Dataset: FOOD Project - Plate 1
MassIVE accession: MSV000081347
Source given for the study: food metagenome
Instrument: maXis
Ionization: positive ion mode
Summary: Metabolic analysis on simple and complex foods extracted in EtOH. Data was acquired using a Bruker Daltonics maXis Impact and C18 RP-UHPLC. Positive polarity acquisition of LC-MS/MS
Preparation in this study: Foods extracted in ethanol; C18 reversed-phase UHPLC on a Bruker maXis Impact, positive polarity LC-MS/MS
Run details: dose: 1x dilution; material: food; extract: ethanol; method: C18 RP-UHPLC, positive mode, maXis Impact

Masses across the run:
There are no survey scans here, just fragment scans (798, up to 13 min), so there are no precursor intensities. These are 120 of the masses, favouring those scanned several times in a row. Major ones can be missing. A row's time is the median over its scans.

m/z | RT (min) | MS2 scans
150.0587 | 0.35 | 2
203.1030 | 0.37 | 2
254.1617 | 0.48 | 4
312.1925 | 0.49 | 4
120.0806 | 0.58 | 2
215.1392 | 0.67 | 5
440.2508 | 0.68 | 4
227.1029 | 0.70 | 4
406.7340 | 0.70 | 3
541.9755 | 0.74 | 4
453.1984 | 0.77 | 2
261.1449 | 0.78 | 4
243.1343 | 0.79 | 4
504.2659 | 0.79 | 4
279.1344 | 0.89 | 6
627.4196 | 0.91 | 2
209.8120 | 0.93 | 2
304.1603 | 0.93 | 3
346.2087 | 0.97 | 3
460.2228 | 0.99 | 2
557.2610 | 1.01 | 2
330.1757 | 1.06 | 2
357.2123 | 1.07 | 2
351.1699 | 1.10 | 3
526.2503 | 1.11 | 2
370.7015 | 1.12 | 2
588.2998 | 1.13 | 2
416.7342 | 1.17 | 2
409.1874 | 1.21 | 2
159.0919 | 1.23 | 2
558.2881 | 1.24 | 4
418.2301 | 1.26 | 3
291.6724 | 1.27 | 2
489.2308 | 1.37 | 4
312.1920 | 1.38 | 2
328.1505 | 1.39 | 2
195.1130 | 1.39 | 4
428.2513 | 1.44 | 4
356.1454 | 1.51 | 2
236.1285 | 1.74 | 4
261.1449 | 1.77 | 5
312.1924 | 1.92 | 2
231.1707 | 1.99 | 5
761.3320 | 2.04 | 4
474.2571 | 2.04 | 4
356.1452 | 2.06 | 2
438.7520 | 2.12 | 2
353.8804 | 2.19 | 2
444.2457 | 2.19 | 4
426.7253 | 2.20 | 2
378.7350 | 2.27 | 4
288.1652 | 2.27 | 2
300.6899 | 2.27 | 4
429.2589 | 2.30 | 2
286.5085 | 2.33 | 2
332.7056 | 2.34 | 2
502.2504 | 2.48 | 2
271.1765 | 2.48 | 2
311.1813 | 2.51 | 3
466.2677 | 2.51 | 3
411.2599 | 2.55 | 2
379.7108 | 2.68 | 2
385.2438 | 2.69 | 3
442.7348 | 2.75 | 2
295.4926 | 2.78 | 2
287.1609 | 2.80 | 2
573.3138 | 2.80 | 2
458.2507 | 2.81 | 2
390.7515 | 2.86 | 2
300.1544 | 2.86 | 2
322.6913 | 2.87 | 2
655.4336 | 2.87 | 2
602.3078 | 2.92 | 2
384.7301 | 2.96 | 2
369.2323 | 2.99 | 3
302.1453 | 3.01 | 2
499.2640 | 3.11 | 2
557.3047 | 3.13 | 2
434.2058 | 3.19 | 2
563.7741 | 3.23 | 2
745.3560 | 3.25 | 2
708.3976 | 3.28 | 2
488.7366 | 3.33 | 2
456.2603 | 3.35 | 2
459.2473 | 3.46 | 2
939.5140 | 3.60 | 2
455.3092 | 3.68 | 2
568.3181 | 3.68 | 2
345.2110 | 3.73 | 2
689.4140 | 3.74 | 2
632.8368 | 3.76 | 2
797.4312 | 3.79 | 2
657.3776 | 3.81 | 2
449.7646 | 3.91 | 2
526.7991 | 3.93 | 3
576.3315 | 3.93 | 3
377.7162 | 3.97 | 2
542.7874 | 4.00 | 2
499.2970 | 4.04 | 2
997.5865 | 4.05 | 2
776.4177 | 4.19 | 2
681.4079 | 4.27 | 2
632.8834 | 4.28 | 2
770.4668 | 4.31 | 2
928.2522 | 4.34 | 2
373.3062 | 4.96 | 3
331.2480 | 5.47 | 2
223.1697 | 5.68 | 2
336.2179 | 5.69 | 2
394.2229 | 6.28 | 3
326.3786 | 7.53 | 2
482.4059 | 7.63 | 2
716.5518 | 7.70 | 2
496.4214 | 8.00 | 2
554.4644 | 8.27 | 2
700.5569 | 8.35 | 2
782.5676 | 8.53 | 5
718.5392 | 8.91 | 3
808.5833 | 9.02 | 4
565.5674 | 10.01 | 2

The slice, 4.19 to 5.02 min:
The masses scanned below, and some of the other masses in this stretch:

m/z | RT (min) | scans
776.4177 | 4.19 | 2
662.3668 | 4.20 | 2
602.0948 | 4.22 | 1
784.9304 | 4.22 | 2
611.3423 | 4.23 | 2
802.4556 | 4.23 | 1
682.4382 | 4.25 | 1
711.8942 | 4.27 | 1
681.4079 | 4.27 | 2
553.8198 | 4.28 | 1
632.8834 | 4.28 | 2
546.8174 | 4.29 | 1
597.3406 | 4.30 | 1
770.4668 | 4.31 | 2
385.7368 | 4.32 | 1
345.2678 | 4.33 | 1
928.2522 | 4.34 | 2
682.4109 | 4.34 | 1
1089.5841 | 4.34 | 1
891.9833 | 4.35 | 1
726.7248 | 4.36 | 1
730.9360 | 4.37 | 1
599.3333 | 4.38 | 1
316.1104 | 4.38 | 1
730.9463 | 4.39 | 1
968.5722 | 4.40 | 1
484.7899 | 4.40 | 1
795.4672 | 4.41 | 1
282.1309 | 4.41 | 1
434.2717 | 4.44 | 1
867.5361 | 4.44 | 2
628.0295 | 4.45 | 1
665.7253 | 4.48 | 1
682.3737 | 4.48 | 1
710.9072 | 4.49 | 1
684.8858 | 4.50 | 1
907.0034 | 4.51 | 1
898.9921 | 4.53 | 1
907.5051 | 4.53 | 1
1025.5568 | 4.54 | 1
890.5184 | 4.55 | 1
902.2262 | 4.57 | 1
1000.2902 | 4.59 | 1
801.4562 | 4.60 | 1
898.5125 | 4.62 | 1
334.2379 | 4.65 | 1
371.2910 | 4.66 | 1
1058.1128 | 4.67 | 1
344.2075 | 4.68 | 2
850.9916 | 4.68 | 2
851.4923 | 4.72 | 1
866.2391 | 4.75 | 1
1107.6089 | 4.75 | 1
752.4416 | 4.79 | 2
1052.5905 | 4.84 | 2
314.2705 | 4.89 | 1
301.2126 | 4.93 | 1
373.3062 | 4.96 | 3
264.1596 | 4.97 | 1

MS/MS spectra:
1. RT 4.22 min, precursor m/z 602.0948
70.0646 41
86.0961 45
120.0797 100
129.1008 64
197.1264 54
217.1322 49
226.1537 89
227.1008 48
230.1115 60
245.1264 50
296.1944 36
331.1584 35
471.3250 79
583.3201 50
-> Small ions: 86.0961 C5H12N+, 70.0646 C4H8N+. Commonly read as 86.0961 (leucine or isoleucine immonium), 70.0646 (proline immonium), though other structures fit.

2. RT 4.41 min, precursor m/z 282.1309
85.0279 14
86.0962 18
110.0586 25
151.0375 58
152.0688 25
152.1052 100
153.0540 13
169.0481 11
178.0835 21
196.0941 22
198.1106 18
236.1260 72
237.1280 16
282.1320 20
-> Mass differences fit CH2O2 to 236.1260. Small ions: 86.0962 C5H12N+, 85.0279 C4H5O2+. Commonly read as 86.0962 (leucine or isoleucine immonium), though other structures fit.

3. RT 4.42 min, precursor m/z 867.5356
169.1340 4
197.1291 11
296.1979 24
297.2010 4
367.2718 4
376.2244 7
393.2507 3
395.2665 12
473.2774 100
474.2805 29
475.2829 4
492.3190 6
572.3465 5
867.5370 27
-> Likely formula C45H70N8O9 ([M+H]+, ion C45H71N8O9+). Estimated probability 0.81.
Peak formulas, by exact mass: 867.5370 C45H71N8O9+ (precursor); 492.3190 C25H42N5O5+; 296.1979 C15H26N3O3+; 197.1291 C10H17N2O2+; 169.1340 C9H17N2O+

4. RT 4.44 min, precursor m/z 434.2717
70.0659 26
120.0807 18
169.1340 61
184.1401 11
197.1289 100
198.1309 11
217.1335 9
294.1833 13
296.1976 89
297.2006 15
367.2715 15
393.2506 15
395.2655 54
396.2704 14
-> Small ions: 169.1340 C9H17N2O+, 120.0807 C8H10N+. Commonly read as 120.0807 (phenylalanine immonium), though other structures fit.

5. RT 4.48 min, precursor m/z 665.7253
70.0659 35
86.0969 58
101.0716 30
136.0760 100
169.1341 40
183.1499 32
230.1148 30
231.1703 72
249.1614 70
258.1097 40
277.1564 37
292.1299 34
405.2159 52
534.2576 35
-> Small ions: 169.1341 C9H17N2O+, 136.0760 C8H10NO+, 101.0716 C4H9N2O+, 86.0969 C5H12N+. Commonly read as 136.0760 (tyrosine immonium), 86.0969 (leucine or isoleucine immonium), though other structures fit.

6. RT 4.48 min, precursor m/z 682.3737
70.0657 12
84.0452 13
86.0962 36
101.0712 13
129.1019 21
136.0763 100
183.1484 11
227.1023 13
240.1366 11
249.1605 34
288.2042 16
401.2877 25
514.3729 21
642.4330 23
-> Small ions: 136.0763 C8H10NO+, 101.0712 C4H9N2O+, 86.0962 C5H12N+, 70.0657 C4H8N+. Commonly read as 136.0763 (tyrosine immonium), 86.0962 (leucine or isoleucine immonium), though other structures fit.

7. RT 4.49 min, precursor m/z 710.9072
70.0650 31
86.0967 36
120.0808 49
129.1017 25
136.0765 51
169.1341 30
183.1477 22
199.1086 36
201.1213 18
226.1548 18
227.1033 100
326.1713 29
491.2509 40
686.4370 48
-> Small ions: 169.1341 C9H17N2O+, 120.0808 C8H10N+, 86.0967 C5H12N+, 70.0650 C4H8N+. Commonly read as 120.0808 (phenylalanine immonium), 86.0967 (leucine or isoleucine immonium), 70.0650 (proline immonium), though other structures fit.

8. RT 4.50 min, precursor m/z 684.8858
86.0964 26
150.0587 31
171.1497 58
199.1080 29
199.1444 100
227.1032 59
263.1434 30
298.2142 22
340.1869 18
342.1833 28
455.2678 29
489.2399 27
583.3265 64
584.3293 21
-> Small ions: 171.1497 C9H19N2O+, 86.0964 C5H12N+. Commonly read as 86.0964 (leucine or isoleucine immonium), though other structures fit.

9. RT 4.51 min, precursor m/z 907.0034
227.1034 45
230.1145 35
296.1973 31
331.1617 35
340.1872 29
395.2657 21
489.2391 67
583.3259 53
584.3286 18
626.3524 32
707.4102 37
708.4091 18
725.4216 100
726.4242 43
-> No annotation.

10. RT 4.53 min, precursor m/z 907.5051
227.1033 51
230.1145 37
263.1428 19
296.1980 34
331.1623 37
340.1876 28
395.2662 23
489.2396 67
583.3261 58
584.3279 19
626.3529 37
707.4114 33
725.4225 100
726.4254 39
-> No annotation.

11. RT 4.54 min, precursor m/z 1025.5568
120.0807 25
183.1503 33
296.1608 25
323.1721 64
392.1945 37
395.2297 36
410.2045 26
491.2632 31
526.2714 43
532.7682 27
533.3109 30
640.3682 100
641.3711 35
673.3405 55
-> Small ions: 120.0807 C8H10N+. Commonly read as 120.0807 (phenylalanine immonium), though other structures fit.

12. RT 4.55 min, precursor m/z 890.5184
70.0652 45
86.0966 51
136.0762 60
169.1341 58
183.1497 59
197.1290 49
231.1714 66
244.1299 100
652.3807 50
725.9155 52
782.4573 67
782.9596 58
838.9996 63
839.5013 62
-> Small ions: 169.1341 C9H17N2O+, 136.0762 C8H10NO+, 86.0966 C5H12N+, 70.0652 C4H8N+. Commonly read as 136.0762 (tyrosine immonium), 86.0966 (leucine or isoleucine immonium), 70.0652 (proline immonium), though other structures fit.

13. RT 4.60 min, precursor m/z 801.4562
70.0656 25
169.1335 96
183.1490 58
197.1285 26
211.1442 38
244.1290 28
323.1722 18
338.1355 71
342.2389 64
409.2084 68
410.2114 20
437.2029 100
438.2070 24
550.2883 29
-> Small ions: 169.1335 C9H17N2O+, 70.0656 C4H8N+. Commonly read as 70.0656 (proline immonium), though other structures fit.

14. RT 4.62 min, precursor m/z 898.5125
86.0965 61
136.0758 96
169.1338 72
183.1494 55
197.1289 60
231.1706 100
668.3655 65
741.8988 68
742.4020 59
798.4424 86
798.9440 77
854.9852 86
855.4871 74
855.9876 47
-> Small ions: 169.1338 C9H17N2O+, 136.0758 C8H10NO+, 86.0965 C5H12N+. Commonly read as 136.0758 (tyrosine immonium), 86.0965 (leucine or isoleucine immonium), though other structures fit.

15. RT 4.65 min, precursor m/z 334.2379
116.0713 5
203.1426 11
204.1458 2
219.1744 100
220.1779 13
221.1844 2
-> Composition C20H32NO3+; not identified further. Estimated probability 1.00. Class: Carboxylic acids and derivatives.
Peak formulas, by exact mass: 219.1744 C15H23O+; 203.1426 C14H19O+; 116.0713 C5H10NO2+

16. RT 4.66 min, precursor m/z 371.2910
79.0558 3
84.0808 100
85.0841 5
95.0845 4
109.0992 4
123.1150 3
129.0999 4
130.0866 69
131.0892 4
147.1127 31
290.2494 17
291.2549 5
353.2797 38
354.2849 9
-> Likely formula C20H38N2O4 ([M+H]+, ion C20H39N2O4+). Estimated probability 0.95. Class: Carboxylic acids and derivatives.
Peak formulas, by exact mass: 353.2797 C20H37N2O3+ (loss of H2O); 147.1127 C6H15N2O2+; 130.0866 C6H12NO2+; 84.0808 C5H10N+

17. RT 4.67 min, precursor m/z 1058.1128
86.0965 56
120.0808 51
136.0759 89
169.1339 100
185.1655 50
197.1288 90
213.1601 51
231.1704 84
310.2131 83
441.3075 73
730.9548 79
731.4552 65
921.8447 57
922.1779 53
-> Small ions: 169.1339 C9H17N2O+, 136.0759 C8H10NO+, 120.0808 C8H10N+, 86.0965 C5H12N+. Commonly read as 136.0759 (tyrosine immonium), 120.0808 (phenylalanine immonium), 86.0965 (leucine or isoleucine immonium), though other structures fit.

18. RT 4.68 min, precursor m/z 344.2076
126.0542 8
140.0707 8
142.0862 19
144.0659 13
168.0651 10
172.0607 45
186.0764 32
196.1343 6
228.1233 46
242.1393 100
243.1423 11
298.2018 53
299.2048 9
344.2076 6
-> Likely formula C17H29NO6 ([M+H]+, ion C17H30NO6+). Estimated probability 0.91. Class: Carboxylic acids and derivatives.
Ranked candidates for C17H29NO6 [M+H]+: CC(C)COC(=O)CC(C(=O)OCC(C)C)N1CCCC1C(=O)O (in silico) (0.05); CCCCOC(=O)CC(C(=O)OCCCC)N1CCCC1C(=O)O (in silico) (0.05); not listed (0.90)
Peak formulas, by exact mass: 344.2076 C17H30NO6+ (precursor); 298.2018 C16H28NO4+ (loss of CH2O2); 242.1393 C12H20NO4+; 228.1233 C11H18NO4+; 196.1343 C11H18NO2+; 186.0764 C8H12NO4+; 172.0607 C7H10NO4+; 168.0651 C8H10NO3+; 144.0659 C6H10NO3+; 142.0862 C7H12NO2+; 140.0707 C7H10NO2+; 126.0542 C6H8NO2+

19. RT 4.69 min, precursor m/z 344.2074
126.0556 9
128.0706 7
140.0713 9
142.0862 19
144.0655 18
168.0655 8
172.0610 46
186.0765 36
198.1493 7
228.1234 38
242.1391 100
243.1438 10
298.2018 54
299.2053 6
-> Likely formula C17H29NO6 ([M+H]+, ion C17H30NO6+). Estimated probability 0.91. Class: Carboxylic acids and derivatives.
Ranked candidates for C17H29NO6 [M+H]+: CC(C)COC(=O)CC(C(=O)OCC(C)C)N1CCCC1C(=O)O (in silico) (0.05); CCCCOC(=O)CC(C(=O)OCCCC)N1CCCC1C(=O)O (in silico) (0.05); not listed (0.90)
Peak formulas, by exact mass: 298.2018 C16H28NO4+ (loss of CH2O2); 242.1391 C12H20NO4+; 228.1234 C11H18NO4+; 198.1493 C11H20NO2+; 186.0765 C8H12NO4+; 172.0610 C7H10NO4+; 168.0655 C8H10NO3+; 144.0655 C6H10NO3+; 142.0862 C7H12NO2+; 140.0713 C7H10NO2+; 128.0706 C6H10NO2+; 126.0556 C6H8NO2+

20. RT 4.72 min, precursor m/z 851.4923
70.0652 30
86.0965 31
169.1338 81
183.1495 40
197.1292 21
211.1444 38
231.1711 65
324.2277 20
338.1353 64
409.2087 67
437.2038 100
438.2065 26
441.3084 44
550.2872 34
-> Small ions: 169.1338 C9H17N2O+, 86.0965 C5H12N+, 70.0652 C4H8N+. Commonly read as 86.0965 (leucine or isoleucine immonium), 70.0652 (proline immonium), though other structures fit.

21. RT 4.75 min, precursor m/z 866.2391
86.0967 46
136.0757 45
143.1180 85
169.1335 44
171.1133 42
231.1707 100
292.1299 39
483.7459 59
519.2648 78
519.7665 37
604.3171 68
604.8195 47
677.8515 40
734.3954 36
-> Small ions: 171.1133 C8H15N2O2+, 169.1335 C9H17N2O+, 143.1180 C7H15N2O+, 136.0757 C8H10NO+, 86.0967 C5H12N+. Commonly read as 136.0757 (tyrosine immonium), 86.0967 (leucine or isoleucine immonium), though other structures fit.

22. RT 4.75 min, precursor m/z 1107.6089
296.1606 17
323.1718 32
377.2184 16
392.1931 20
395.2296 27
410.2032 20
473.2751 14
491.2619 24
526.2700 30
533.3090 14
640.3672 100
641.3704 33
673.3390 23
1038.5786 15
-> No confident match or formula.

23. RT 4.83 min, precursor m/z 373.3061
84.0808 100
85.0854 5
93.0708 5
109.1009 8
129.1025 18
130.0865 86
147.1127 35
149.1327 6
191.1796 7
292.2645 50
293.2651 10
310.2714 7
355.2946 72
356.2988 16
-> Likely formula C20H40N2O4 ([M+H]+, ion C20H41N2O4+). Estimated probability 0.99.
Peak formulas, by exact mass: 355.2946 C20H39N2O3+ (loss of H2O); 292.2645 C19H34NO+; 191.1796 C14H23+; 149.1327 C11H17+; 147.1127 C6H15N2O2+; 130.0865 C6H12NO2+; 129.1025 C6H13N2O+; 109.1009 C8H13+; 93.0708 C7H9+; 84.0808 C5H10N+

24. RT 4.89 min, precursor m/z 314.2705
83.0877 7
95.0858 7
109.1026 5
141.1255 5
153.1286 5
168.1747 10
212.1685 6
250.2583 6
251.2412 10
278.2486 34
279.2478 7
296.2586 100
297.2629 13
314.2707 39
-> Mass differences fit H2O to 296.2586, 2 H2O to 278.2486. Candidate ion formulas, none certain: C18H36NO3+ 0.75. Top candidate: [M+H]+ of C18H35NO3. Under C18H36NO3+: fragment formulas: 296.2586 C18H34NO2+, 278.2486 C18H32NO+, 168.1747 C11H22N+, 95.0858 C7H11+.

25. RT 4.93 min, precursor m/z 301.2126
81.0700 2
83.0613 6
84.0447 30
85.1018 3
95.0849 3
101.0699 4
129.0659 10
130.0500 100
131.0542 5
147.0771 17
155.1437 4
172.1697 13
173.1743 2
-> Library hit: Gln-C10:0; C15H28N2O4; [M+H]+; CCCCCCCCCC(=O)NC(CCC(N)=O)C(=O)O. Isomers are not excluded.
Peak formulas, by exact mass: 172.1697 C10H22NO+ (*NC(=O)CCCCCCCCC); 155.1437 C10H19O+ (*C(=O)CCCCCCCCC); 147.0771 C5H11N2O3+ (*NC(CCC(N)=O)C(=O)O); 130.0500 C5H8NO3+ (*C(CCC(N)=O)C(=O)O); 129.0659 C5H9N2O2+; 95.0849 C7H11+; 85.1018 C6H13+ (*CCCCCC); 84.0447 C4H6NO+; 83.0613 C4H7N2+; 81.0700 C6H9+

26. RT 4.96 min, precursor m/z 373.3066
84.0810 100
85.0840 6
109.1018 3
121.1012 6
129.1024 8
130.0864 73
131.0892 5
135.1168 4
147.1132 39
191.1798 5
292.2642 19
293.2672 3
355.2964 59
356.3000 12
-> Likely formula C20H40N2O4 ([M+H]+, ion C20H41N2O4+). Estimated probability 1.00.
Peak formulas, by exact mass: 355.2964 C20H39N2O3+ (loss of H2O); 292.2642 C19H34NO+; 191.1798 C14H23+; 147.1132 C6H15N2O2+; 135.1168 C10H15+; 130.0864 C6H12NO2+; 129.1024 C6H13N2O+; 121.1012 C9H13+; 84.0810 C5H10N+

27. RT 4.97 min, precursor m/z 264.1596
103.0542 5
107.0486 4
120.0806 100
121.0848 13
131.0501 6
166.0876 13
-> Tentatively 2-(4-methylpentanoylamino)-3-phenylpropanoic acid, CC(C)CCC(=O)NC(Cc1ccccc1)C(=O)O or a related isomer (C15H21NO3, [M+H]+). Estimated probability 0.53. Class: Carboxylic acids and derivatives.
Peak formulas, by exact mass: 131.0501 C9H7O+; 120.0806 C8H10N+; 103.0542 C8H7+

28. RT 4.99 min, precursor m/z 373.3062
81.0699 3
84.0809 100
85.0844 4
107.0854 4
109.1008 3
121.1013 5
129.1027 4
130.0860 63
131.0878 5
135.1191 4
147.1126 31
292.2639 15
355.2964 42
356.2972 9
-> Likely formula C20H40N2O4 ([M+H]+, ion C20H41N2O4+). Estimated probability 0.99.
Peak formulas, by exact mass: 355.2964 C20H39N2O3+ (loss of H2O); 292.2639 C19H34NO+; 147.1126 C6H15N2O2+; 130.0860 C6H12NO2+; 121.1013 C9H13+; 107.0854 C8H11+; 84.0809 C5H10N+

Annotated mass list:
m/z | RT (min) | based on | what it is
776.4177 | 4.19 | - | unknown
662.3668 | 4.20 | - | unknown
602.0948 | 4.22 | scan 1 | unknown
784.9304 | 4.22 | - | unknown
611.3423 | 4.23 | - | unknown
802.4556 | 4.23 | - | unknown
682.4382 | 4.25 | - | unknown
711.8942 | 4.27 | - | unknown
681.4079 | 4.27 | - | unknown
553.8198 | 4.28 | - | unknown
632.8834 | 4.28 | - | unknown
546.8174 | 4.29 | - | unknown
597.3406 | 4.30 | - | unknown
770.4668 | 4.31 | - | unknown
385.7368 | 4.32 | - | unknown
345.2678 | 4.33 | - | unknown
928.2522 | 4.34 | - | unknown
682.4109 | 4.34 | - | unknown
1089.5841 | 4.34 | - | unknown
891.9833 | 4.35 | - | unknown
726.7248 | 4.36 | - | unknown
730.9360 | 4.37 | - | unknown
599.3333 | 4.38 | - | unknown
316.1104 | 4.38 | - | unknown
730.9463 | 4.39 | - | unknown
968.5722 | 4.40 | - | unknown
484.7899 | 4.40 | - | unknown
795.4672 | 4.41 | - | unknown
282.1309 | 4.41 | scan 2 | unknown
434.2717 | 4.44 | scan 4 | unknown
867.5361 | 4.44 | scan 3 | probably C45H70N8O9 [M+H]+
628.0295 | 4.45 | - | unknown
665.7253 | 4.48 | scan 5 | unknown
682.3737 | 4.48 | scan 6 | unknown
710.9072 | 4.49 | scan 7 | unknown
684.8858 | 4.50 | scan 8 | unknown
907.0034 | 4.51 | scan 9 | unknown
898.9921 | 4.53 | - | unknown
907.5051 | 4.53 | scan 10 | unknown
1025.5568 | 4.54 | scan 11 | unknown
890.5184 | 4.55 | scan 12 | unknown
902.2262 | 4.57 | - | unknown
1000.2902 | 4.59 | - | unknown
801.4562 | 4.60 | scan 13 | unknown
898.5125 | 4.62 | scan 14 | unknown
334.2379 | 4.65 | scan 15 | C20H32NO3+
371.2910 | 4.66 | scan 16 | probably C20H38N2O4 [M+H]+
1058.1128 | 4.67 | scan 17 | unknown
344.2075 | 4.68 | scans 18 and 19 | probably C17H29NO6 [M+H]+
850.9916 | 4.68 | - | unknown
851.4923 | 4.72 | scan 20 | unknown
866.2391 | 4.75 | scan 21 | unknown
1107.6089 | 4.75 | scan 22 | unknown
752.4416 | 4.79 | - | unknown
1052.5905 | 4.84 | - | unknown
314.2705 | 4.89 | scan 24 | unknown
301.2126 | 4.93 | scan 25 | putatively Gln-C10:0, C15H28N2O4 [M+H]+
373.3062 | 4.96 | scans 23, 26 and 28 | probably C20H40N2O4 [M+H]+
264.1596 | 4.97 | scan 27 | tentatively 2-(4-methylpentanoylamino)-3-phenylpropanoic acid or an isomer, C15H21NO3 [M+H]+